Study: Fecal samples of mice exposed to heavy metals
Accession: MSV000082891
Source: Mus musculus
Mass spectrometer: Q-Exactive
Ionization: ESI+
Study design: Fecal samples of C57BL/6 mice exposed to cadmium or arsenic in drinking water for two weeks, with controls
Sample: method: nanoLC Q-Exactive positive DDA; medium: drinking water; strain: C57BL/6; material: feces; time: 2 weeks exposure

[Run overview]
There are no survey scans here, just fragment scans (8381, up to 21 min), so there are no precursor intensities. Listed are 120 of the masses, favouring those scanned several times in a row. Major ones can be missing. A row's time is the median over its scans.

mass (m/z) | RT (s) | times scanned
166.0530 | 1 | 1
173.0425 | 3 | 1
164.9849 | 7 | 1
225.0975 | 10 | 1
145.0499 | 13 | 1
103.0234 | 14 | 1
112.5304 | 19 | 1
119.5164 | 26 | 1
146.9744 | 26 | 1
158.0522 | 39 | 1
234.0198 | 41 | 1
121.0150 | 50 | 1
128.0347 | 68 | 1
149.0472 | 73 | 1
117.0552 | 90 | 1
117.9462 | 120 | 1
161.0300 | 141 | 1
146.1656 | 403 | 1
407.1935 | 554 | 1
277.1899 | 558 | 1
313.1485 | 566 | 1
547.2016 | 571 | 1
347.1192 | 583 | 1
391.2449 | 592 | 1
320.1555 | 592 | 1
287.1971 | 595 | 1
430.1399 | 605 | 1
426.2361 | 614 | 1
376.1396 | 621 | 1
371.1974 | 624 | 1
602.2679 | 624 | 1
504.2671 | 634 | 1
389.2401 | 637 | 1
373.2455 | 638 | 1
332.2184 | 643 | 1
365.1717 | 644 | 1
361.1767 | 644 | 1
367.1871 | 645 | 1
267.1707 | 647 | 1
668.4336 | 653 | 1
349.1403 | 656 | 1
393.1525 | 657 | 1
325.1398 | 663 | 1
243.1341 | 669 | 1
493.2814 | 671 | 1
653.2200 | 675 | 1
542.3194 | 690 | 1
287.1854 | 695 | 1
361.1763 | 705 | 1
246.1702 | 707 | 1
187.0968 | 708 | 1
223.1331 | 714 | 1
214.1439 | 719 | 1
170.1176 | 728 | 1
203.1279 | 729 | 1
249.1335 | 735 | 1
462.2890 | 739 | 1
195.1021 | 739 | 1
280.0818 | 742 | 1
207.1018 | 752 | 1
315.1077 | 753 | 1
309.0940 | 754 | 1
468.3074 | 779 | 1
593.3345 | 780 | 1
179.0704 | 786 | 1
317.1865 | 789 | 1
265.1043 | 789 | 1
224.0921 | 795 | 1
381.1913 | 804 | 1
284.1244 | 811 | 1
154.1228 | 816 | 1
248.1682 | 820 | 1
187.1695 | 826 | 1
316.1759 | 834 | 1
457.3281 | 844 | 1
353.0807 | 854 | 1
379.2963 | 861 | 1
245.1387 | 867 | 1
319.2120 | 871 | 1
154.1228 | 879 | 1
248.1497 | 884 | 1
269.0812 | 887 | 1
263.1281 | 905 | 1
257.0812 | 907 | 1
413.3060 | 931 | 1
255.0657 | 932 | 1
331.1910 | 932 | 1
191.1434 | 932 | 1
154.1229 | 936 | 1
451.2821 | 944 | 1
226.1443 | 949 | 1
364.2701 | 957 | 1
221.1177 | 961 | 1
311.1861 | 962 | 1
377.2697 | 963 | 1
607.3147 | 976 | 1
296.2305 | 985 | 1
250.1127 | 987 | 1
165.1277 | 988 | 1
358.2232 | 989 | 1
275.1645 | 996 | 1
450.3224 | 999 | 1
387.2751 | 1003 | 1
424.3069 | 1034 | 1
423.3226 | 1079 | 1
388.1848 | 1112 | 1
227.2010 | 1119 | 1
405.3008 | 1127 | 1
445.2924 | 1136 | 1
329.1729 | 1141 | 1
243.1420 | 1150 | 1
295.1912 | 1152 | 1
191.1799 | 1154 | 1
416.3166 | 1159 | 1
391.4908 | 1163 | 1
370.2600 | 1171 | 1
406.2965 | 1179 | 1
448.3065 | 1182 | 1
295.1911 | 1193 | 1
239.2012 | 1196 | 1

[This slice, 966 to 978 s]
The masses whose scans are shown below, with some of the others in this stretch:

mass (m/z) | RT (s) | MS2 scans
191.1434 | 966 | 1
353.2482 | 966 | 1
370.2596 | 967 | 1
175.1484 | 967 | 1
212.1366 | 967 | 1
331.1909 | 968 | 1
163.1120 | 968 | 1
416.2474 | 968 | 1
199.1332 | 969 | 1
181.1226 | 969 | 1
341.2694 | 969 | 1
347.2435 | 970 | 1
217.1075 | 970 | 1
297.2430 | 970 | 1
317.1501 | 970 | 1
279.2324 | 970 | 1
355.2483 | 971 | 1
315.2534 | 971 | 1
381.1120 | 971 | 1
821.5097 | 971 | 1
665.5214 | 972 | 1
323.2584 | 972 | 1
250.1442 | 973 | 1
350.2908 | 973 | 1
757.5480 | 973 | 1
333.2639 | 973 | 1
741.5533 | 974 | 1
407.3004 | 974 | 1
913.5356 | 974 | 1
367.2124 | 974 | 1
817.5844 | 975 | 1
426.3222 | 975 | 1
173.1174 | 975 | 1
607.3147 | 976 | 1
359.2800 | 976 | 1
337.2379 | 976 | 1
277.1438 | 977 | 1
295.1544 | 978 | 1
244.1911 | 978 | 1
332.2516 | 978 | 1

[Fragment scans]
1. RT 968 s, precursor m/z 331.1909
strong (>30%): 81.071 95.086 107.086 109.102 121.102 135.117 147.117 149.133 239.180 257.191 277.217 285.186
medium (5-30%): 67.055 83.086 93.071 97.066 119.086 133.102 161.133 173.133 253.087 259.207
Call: Composition C20H27O4+; not identified further.
Peaks: m/z 67.055 C5H7+; m/z 81.071 C6H9+; m/z 83.086 C6H11+; m/z 93.071 C7H9+; m/z 95.086 C7H11+; m/z 97.066 C6H9O+; m/z 107.086 C8H11+; m/z 109.102 C8H13+; m/z 119.086 C9H11+; m/z 121.102 C9H13+; m/z 133.102 C10H13+; m/z 135.117 C10H15+; m/z 147.117 C11H15+; m/z 149.133 C11H17+; m/z 161.133 C12H17+; m/z 173.133 C13H17+; m/z 239.180 C18H23+; m/z 257.191 C18H25O+; m/z 259.207 C18H27O+; m/z 285.186 C19H25O2+

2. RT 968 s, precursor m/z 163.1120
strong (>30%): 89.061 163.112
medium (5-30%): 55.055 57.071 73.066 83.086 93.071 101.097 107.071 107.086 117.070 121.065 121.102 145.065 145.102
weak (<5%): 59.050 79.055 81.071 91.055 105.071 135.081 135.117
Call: Composition C11H15O+; not identified further.
Peaks: m/z 55.055 C4H7+; m/z 57.071 C4H9+; m/z 59.050 C3H7O+; m/z 73.066 C4H9O+; m/z 79.055 C6H7+; m/z 81.071 C6H9+; m/z 83.086 C6H11+; m/z 91.055 C7H7+; m/z 93.071 C7H9+; m/z 105.071 C8H9+; m/z 107.086 C8H11+; m/z 117.070 C9H9+; m/z 121.065 C8H9O+; m/z 121.102 C9H13+; m/z 135.081 C9H11O+; m/z 135.117 C10H15+; m/z 145.102 C11H13+; m/z 163.112 C11H15O+ precursor

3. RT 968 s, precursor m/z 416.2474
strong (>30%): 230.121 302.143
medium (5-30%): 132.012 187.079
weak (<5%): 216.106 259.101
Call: Formula candidates: C21H38NO5S+ 0.87. Top candidate: [M+H]+ of C21H37NO5S. If C21H38NO5S+: fragments: 302.143 C14H24NO4S+, 259.101 C12H19O4S+, 230.121 C11H20NO2S+, 216.106 C10H18NO2S+, 187.079 C9H15O2S+, 132.012 C4H6NO2S+. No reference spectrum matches.

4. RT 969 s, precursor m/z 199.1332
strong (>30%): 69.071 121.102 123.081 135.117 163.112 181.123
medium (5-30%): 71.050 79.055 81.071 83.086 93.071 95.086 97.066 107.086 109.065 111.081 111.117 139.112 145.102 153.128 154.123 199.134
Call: C11H19O3+; most likely C11H18O3 as [M+H]+. No structure assigned.
Peaks: m/z 69.071 C5H9+; m/z 71.050 C4H7O+; m/z 79.055 C6H7+; m/z 81.071 C6H9+; m/z 83.086 C6H11+; m/z 93.071 C7H9+; m/z 95.086 C7H11+; m/z 97.066 C6H9O+; m/z 107.086 C8H11+; m/z 109.065 C7H9O+; m/z 111.081 C7H11O+; m/z 111.117 C8H15+; m/z 121.102 C9H13+; m/z 123.081 C8H11O+; m/z 135.117 C10H15+; m/z 139.112 C9H15O+; m/z 145.102 C11H13+; m/z 153.128 C10H17O+; m/z 163.112 C11H15O+; m/z 181.123 C11H17O2+; m/z 199.134 C11H19O3+ precursor

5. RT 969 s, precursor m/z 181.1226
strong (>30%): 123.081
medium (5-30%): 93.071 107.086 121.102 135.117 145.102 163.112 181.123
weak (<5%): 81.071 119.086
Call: Composition C11H17O2+; not identified further.
Peaks: m/z 81.071 C6H9+; m/z 93.071 C7H9+; m/z 107.086 C8H11+; m/z 119.086 C9H11+; m/z 121.102 C9H13+; m/z 123.081 C8H11O+; m/z 135.117 C10H15+; m/z 145.102 C11H13+; m/z 163.112 C11H15O+; m/z 181.123 C11H17O2+ precursor

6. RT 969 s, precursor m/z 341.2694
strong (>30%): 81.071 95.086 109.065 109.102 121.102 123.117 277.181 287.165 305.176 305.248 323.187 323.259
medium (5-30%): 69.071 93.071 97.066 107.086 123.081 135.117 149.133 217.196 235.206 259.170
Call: Composition C20H37O4+; not identified further.
Peaks: m/z 69.071 C5H9+; m/z 81.071 C6H9+; m/z 93.071 C7H9+; m/z 95.086 C7H11+; m/z 97.066 C6H9O+; m/z 107.086 C8H11+; m/z 109.065 C7H9O+; m/z 109.102 C8H13+; m/z 121.102 C9H13+; m/z 123.081 C8H11O+; m/z 123.117 C9H15+; m/z 135.117 C10H15+; m/z 149.133 C11H17+; m/z 235.206 C16H27O+; m/z 305.248 C20H33O2+; m/z 323.259 C20H35O3+

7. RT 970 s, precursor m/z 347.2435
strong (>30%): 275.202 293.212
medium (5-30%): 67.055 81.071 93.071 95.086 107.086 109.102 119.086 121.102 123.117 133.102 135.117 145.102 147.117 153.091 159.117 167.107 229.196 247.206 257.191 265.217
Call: C18H35O6+; most likely C18H34O6 as [M+H]+. No structure assigned.
Peaks: m/z 67.055 C5H7+; m/z 81.071 C6H9+; m/z 93.071 C7H9+; m/z 95.086 C7H11+; m/z 107.086 C8H11+; m/z 109.102 C8H13+; m/z 119.086 C9H11+; m/z 121.102 C9H13+; m/z 123.117 C9H15+; m/z 133.102 C10H13+; m/z 135.117 C10H15+; m/z 145.102 C11H13+; m/z 147.117 C11H15+; m/z 153.091 C9H13O2+; m/z 159.117 C12H15+; m/z 167.107 C10H15O2+; m/z 229.196 C17H25+; m/z 247.206 C17H27O+; m/z 257.191 C18H25O+; m/z 265.217 C17H29O2+; m/z 275.202 C18H27O2+; m/z 293.212 C18H29O3+

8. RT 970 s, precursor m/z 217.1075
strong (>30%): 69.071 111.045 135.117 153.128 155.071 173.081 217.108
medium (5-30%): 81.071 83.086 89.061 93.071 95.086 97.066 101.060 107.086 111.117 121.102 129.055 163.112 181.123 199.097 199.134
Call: Ion formula probably C10H17O5+.
Peaks: m/z 69.071 C5H9+; m/z 81.071 C6H9+; m/z 83.086 C6H11+; m/z 89.061 C4H9O2+; m/z 93.071 C7H9+; m/z 95.086 C7H11+; m/z 97.066 C6H9O+; m/z 101.060 C5H9O2+; m/z 107.086 C8H11+; m/z 111.045 C6H7O2+; m/z 111.117 C8H15+; m/z 121.102 C9H13+; m/z 129.055 C6H9O3+; m/z 155.071 C8H11O3+; m/z 173.081 C8H13O4+; m/z 199.097 C10H15O4+; m/z 217.108 C10H17O5+ precursor

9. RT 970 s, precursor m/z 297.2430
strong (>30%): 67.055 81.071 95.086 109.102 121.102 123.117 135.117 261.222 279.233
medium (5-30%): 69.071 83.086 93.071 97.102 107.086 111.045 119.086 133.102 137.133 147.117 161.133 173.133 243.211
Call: Composition C18H33O3+; not identified further.
Peaks: m/z 67.055 C5H7+; m/z 69.071 C5H9+; m/z 81.071 C6H9+; m/z 83.086 C6H11+; m/z 93.071 C7H9+; m/z 95.086 C7H11+; m/z 97.102 C7H13+; m/z 107.086 C8H11+; m/z 109.102 C8H13+; m/z 111.045 C6H7O2+; m/z 119.086 C9H11+; m/z 121.102 C9H13+; m/z 123.117 C9H15+; m/z 133.102 C10H13+; m/z 135.117 C10H15+; m/z 137.133 C10H17+; m/z 147.117 C11H15+; m/z 161.133 C12H17+; m/z 243.211 C18H27+; m/z 261.222 C18H29O+; m/z 279.233 C18H31O2+

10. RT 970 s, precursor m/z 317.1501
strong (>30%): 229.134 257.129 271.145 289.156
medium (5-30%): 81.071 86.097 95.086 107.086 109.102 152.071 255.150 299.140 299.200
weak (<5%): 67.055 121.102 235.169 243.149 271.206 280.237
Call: Composition C17H21N2O4+; not identified further.
Peaks: m/z 67.055 C5H7+; m/z 81.071 C6H9+; m/z 86.097 C5H12N+; m/z 95.086 C7H11+; m/z 107.086 C8H11+; m/z 109.102 C8H13+; m/z 121.102 C9H13+; m/z 152.071 C8H10NO2+; m/z 229.134 C14H17N2O+; m/z 255.150 C16H19N2O+; m/z 257.129 C15H17N2O2+; m/z 271.145 C16H19N2O2+; m/z 289.156 C16H21N2O3+; m/z 299.140 C17H19N2O3+

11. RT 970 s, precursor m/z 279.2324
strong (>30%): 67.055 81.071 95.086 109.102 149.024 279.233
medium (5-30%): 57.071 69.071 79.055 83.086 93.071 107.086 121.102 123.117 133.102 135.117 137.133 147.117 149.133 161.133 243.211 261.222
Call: Composition C18H31O2+; not identified further. Class: Fatty Acyls.
Peaks: m/z 57.071 C4H9+; m/z 67.055 C5H7+; m/z 69.071 C5H9+; m/z 79.055 C6H7+; m/z 81.071 C6H9+; m/z 83.086 C6H11+; m/z 93.071 C7H9+; m/z 95.086 C7H11+; m/z 107.086 C8H11+; m/z 109.102 C8H13+; m/z 121.102 C9H13+; m/z 123.117 C9H15+; m/z 133.102 C10H13+; m/z 135.117 C10H15+; m/z 137.133 C10H17+; m/z 147.117 C11H15+; m/z 149.133 C11H17+; m/z 161.133 C12H17+; m/z 243.211 C18H27+; m/z 261.222 C18H29O+; m/z 279.233 C18H31O2+ precursor

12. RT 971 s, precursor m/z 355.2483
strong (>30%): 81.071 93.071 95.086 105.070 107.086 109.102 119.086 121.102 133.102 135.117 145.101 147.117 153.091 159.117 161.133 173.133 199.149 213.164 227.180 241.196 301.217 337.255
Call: Level 3: related to the [M+H]+ ion of Muricholic acid, CC(CCC(=O)O)C1CCC2C3C(O)C(O)C4CC(O)CCC4(C)C3CCC12C, with -C4H6 (-54.0470 Da). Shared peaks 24, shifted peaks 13. That gives C20H34O5 ([M+H]+). The link is tentative.
Peaks: m/z 81.071 C6H9+; m/z 93.071 C7H9+; m/z 95.086 C7H11+; m/z 105.070 C8H9+; m/z 107.086 C8H11+; m/z 109.102 C8H13+; m/z 119.086 C9H11+; m/z 121.102 C9H13+; m/z 133.102 C10H13+; m/z 135.117 C10H15+; m/z 145.101 C11H13+; m/z 147.117 C11H15+; m/z 153.091 C9H13O2+; m/z 159.117 C12H15+; m/z 161.133 C12H17+; m/z 173.133 C13H17+; m/z 227.180 C17H23+; m/z 301.217 C20H29O2+

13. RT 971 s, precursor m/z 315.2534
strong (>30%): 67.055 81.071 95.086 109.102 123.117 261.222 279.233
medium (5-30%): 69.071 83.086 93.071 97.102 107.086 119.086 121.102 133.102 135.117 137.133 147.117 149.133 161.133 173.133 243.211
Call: C18H35O4+; most likely C18H34O4 as [M+H]+. No structure assigned.
Ranked candidates for C18H34O4 [M+H]+: 18-hydroxy-(9,10)-epoxy-octadecanoate, O=C(O)CCCCCCCC1OC1CCCCCCCCO: 0.10; not listed: 0.90
Peaks: m/z 67.055 C5H7+; m/z 69.071 C5H9+; m/z 81.071 C6H9+; m/z 83.086 C6H11+; m/z 93.071 C7H9+; m/z 95.086 C7H11+; m/z 97.102 C7H13+; m/z 107.086 C8H11+; m/z 109.102 C8H13+; m/z 119.086 C9H11+; m/z 121.102 C9H13+; m/z 123.117 C9H15+; m/z 133.102 C10H13+; m/z 135.117 C10H15+; m/z 137.133 C10H17+; m/z 147.117 C11H15+; m/z 149.133 C11H17+; m/z 161.133 C12H17+; m/z 173.133 C13H17+; m/z 243.211 C18H27+; m/z 261.222 C18H29O+; m/z 279.233 C18H31O2+

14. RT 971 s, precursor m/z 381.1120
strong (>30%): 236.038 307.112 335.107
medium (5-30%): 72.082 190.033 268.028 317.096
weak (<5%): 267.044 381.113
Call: C17H21N2O6S+; most likely C17H20N2O6S as [M+H]+. No structure assigned.
Peaks: m/z 72.082 C4H10N+; m/z 190.033 C10H8NOS+; m/z 236.038 C11H10NO3S+; m/z 267.044 C11H11N2O4S+; m/z 268.028 C11H10NO5S+; m/z 307.112 C15H19N2O3S+; m/z 317.096 C16H17N2O3S+; m/z 335.107 C16H19N2O4S+; m/z 381.113 C17H21N2O6S+ precursor

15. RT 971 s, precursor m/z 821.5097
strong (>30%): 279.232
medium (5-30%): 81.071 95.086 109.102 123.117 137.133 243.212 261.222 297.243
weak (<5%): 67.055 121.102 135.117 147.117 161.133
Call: Small ions: 137.133 C10H17+, 123.117 C9H15+, 109.102 C8H13+, 95.086 C7H11+, 81.071 C6H9+. Formula: undetermined. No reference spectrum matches.

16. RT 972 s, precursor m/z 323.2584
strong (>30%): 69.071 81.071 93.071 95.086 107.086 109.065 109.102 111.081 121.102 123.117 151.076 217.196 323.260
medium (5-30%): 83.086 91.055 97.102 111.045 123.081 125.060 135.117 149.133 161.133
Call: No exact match. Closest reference: Chaulmoogric Acid, O=C(O)CCCCCCCCCCCCC1C=CCC1 ([M+H]+ 281.2475), shifted by +42.0106 (+C2H2O). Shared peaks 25, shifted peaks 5. So [M+H]+ of C20H34O3. The formula is firmer than the structure.
Peaks: m/z 69.071 C5H9+; m/z 81.071 C6H9+; m/z 83.086 C6H11+; m/z 91.055 C7H7+; m/z 93.071 C7H9+; m/z 95.086 C7H11+; m/z 97.102 C7H13+; m/z 107.086 C8H11+; m/z 109.065 C7H9O+; m/z 109.102 C8H13+; m/z 111.045 C6H7O2+; m/z 111.081 C7H11O+; m/z 121.102 C9H13+; m/z 123.081 C8H11O+; m/z 123.117 C9H15+; m/z 125.060 C7H9O2+; m/z 135.117 C10H15+; m/z 149.133 C11H17+; m/z 151.076 C9H11O2+; m/z 161.133 C12H17+; m/z 323.260 C20H35O3+ precursor

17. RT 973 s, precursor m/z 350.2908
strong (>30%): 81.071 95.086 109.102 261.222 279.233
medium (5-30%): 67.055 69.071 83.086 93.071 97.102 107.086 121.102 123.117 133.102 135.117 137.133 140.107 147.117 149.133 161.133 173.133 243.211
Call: Composition C18H40NO5+; not identified further.
Peaks: m/z 67.055 C5H7+; m/z 69.071 C5H9+; m/z 81.071 C6H9+; m/z 83.086 C6H11+; m/z 93.071 C7H9+; m/z 95.086 C7H11+; m/z 97.102 C7H13+; m/z 107.086 C8H11+; m/z 109.102 C8H13+; m/z 121.102 C9H13+; m/z 123.117 C9H15+; m/z 133.102 C10H13+; m/z 135.117 C10H15+; m/z 137.133 C10H17+; m/z 147.117 C11H15+; m/z 149.133 C11H17+; m/z 161.133 C12H17+; m/z 173.133 C13H17+; m/z 261.222 C18H29O+; m/z 279.233 C18H31O2+

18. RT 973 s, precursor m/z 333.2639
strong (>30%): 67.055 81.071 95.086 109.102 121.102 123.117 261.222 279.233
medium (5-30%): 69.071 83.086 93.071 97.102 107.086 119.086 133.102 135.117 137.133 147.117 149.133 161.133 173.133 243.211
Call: C18H37O5+; most likely C18H36O5 as [M+H]+. No structure assigned.
Ranked candidates for C18H36O5 [M+H]+: CCCCCC(O)C(O)CC(O)CCCCCCCCC(=O)O (in silico): 0.05; 9,10,13-trihydroxystearic acid, CCCCCC(O)CCC(O)C(O)CCCCCCCC(=O)O: 0.04; 9,12,13-trihydroxyoctadecanoic acid, CCCCCC(O)C(O)CCC(O)CCCCCCCC(=O)O (in silico): 0.03; not listed: 0.88
Peaks: m/z 67.055 C5H7+; m/z 69.071 C5H9+; m/z 81.071 C6H9+; m/z 83.086 C6H11+; m/z 93.071 C7H9+; m/z 95.086 C7H11+; m/z 97.102 C7H13+; m/z 107.086 C8H11+; m/z 109.102 C8H13+; m/z 119.086 C9H11+; m/z 121.102 C9H13+; m/z 123.117 C9H15+; m/z 133.102 C10H13+; m/z 135.117 C10H15+; m/z 137.133 C10H17+; m/z 147.117 C11H15+; m/z 149.133 C11H17+; m/z 161.133 C12H17+; m/z 173.133 C13H17+; m/z 243.211 C18H27+; m/z 261.222 C18H29O+; m/z 279.233 C18H31O2+

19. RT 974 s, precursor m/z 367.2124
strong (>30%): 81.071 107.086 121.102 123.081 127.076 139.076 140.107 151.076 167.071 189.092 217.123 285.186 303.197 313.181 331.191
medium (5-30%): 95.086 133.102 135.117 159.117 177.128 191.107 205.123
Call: Composition C20H31O6+; not identified further.
Peaks: m/z 81.071 C6H9+; m/z 95.086 C7H11+; m/z 107.086 C8H11+; m/z 121.102 C9H13+; m/z 123.081 C8H11O+; m/z 127.076 C7H11O2+; m/z 133.102 C10H13+; m/z 135.117 C10H15+; m/z 139.076 C8H11O2+; m/z 151.076 C9H11O2+; m/z 159.117 C12H15+; m/z 167.071 C9H11O3+; m/z 177.128 C12H17O+; m/z 189.092 C12H13O2+; m/z 191.107 C12H15O2+; m/z 205.123 C13H17O2+; m/z 217.123 C14H17O2+; m/z 285.186 C19H25O2+; m/z 303.197 C19H27O3+; m/z 313.181 C20H25O3+; m/z 331.191 C20H27O4+

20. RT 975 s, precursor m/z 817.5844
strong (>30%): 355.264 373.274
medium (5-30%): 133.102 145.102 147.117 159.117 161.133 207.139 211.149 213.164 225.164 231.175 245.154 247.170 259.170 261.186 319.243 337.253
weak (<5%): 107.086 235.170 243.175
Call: Composition C48H81O10+; not identified further.
Peaks: m/z 107.086 C8H11+; m/z 133.102 C10H13+; m/z 145.102 C11H13+; m/z 147.117 C11H15+; m/z 159.117 C12H15+; m/z 161.133 C12H17+; m/z 207.139 C13H19O2+; m/z 211.149 C16H19+; m/z 213.164 C16H21+; m/z 225.164 C17H21+; m/z 231.175 C16H23O+; m/z 235.170 C15H23O2+; m/z 243.175 C17H23O+; m/z 245.154 C16H21O2+; m/z 247.170 C16H23O2+; m/z 259.170 C17H23O2+; m/z 261.186 C17H25O2+; m/z 319.243 C24H31+; m/z 337.253 C24H33O+; m/z 355.264 C24H35O2+; m/z 373.274 C24H37O3+

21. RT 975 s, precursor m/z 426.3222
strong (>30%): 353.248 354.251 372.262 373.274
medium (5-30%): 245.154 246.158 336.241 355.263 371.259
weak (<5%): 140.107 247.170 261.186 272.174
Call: Ion formula probably C24H44NO5+. Much of the strong signal is not assigned to this ion.

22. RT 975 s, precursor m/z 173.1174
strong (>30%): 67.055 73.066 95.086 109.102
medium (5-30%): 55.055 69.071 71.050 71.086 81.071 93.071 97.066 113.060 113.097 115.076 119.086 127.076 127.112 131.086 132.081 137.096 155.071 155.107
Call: Composition C9H17O3+; not identified further.
Peaks: m/z 55.055 C4H7+; m/z 67.055 C5H7+; m/z 69.071 C5H9+; m/z 71.050 C4H7O+; m/z 71.086 C5H11+; m/z 73.066 C4H9O+; m/z 81.071 C6H9+; m/z 93.071 C7H9+; m/z 95.086 C7H11+; m/z 97.066 C6H9O+; m/z 109.102 C8H13+; m/z 113.060 C6H9O2+; m/z 113.097 C7H13O+; m/z 115.076 C6H11O2+; m/z 119.086 C9H11+; m/z 127.076 C7H11O2+; m/z 127.112 C8H15O+; m/z 137.096 C9H13O+; m/z 155.107 C9H15O2+

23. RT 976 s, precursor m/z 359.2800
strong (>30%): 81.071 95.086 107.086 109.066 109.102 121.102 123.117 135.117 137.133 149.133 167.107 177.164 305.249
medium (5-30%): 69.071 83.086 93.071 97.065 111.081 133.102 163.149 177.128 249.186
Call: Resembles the [M+H]+ spectrum of 11-deoxy Prostaglandin F1-beta (CCCCCC(O)C=CC1CCC(O)C1CCCCCCC(=O)O, m/z 341.2686); the precursor differs by +H2O. (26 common, 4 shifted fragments) That gives C20H39O5+. The scaffold is a hypothesis.
Peaks: m/z 69.071 C5H9+; m/z 81.071 C6H9+; m/z 83.086 C6H11+; m/z 93.071 C7H9+; m/z 95.086 C7H11+; m/z 97.065 C6H9O+; m/z 107.086 C8H11+; m/z 109.066 C7H9O+; m/z 109.102 C8H13+; m/z 111.081 C7H11O+; m/z 121.102 C9H13+; m/z 123.117 C9H15+; m/z 133.102 C10H13+; m/z 135.117 C10H15+; m/z 137.133 C10H17+; m/z 149.133 C11H17+; m/z 163.149 C12H19+; m/z 177.128 C12H17O+; m/z 177.164 C13H21+; m/z 305.249 C20H33O2+

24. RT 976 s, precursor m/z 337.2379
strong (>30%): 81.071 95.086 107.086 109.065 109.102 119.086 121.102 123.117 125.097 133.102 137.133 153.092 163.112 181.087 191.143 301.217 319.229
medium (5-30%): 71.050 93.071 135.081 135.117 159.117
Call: Composition C20H33O4+; not identified further.
Peaks: m/z 71.050 C4H7O+; m/z 81.071 C6H9+; m/z 93.071 C7H9+; m/z 95.086 C7H11+; m/z 107.086 C8H11+; m/z 109.065 C7H9O+; m/z 109.102 C8H13+; m/z 119.086 C9H11+; m/z 121.102 C9H13+; m/z 123.117 C9H15+; m/z 125.097 C8H13O+; m/z 133.102 C10H13+; m/z 135.081 C9H11O+; m/z 135.117 C10H15+; m/z 137.133 C10H17+; m/z 153.092 C9H13O2+; m/z 159.117 C12H15+; m/z 163.112 C11H15O+; m/z 181.087 C10H13O3+; m/z 191.143 C13H19O+; m/z 301.217 C20H29O2+; m/z 319.229 C20H31O3+

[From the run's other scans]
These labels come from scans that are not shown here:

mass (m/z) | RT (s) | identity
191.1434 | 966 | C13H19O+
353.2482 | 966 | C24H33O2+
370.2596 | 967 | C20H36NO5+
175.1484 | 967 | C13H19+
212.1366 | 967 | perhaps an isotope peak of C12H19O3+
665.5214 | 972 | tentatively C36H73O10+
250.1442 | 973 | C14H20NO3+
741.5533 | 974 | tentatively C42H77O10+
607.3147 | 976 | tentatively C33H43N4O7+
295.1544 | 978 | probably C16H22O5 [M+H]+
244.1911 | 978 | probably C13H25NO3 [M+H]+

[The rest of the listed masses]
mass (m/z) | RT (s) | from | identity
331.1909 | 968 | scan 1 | C20H27O4+
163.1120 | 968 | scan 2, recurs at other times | C11H15O+ (perhaps background, or a peak's tail)
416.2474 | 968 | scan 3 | unknown
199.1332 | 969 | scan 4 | probably C11H18O3 [M+H]+
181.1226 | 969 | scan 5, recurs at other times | C11H17O2+ (perhaps background, or a peak's tail)
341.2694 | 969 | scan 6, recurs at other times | C20H37O4+ (perhaps background, or a peak's tail)
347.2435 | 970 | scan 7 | probably C18H34O6 [M+H]+
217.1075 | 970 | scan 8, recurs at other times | tentatively C10H17O5+ (perhaps background, or a peak's tail)
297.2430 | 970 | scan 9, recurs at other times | C18H33O3+ (perhaps background, or a peak's tail)
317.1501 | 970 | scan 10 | C17H21N2O4+
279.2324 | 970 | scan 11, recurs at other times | C18H31O2+ (perhaps background, or a peak's tail)
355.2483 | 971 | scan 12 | probably C20H34O5 [M+H]+
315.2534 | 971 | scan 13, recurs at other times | probably C18H34O4 [M+H]+ (perhaps background, or a peak's tail)
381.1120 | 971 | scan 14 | probably C17H20N2O6S [M+H]+
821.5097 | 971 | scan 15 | unknown
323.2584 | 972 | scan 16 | probably C20H34O3 [M+H]+
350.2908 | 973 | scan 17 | C18H40NO5+
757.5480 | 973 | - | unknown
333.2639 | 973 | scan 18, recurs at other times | probably C18H36O5 [M+H]+ (perhaps background, or a peak's tail)
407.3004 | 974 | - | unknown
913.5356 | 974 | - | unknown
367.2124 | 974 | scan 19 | C20H31O6+
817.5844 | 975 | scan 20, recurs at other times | C48H81O10+ (perhaps background, or a peak's tail)
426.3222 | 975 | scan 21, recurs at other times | tentatively C24H44NO5+ (the spectrum may be mixed) (perhaps background, or a peak's tail)
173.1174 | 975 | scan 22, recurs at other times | C9H17O3+ (perhaps background, or a peak's tail)
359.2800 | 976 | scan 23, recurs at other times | C20H39O5+ (perhaps background, or a peak's tail)
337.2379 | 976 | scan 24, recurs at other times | C20H33O4+ (perhaps background, or a peak's tail)
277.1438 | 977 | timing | probably [M+H-H2O]+ of the molecule that gives 295.1544 (C16H22O5)
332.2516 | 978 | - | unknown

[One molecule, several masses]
- At 978 s, 2 masses probably come from one molecule, C16H22O5: 295.1544 [M+H]+ and 277.1438 [M+H-H2O]+.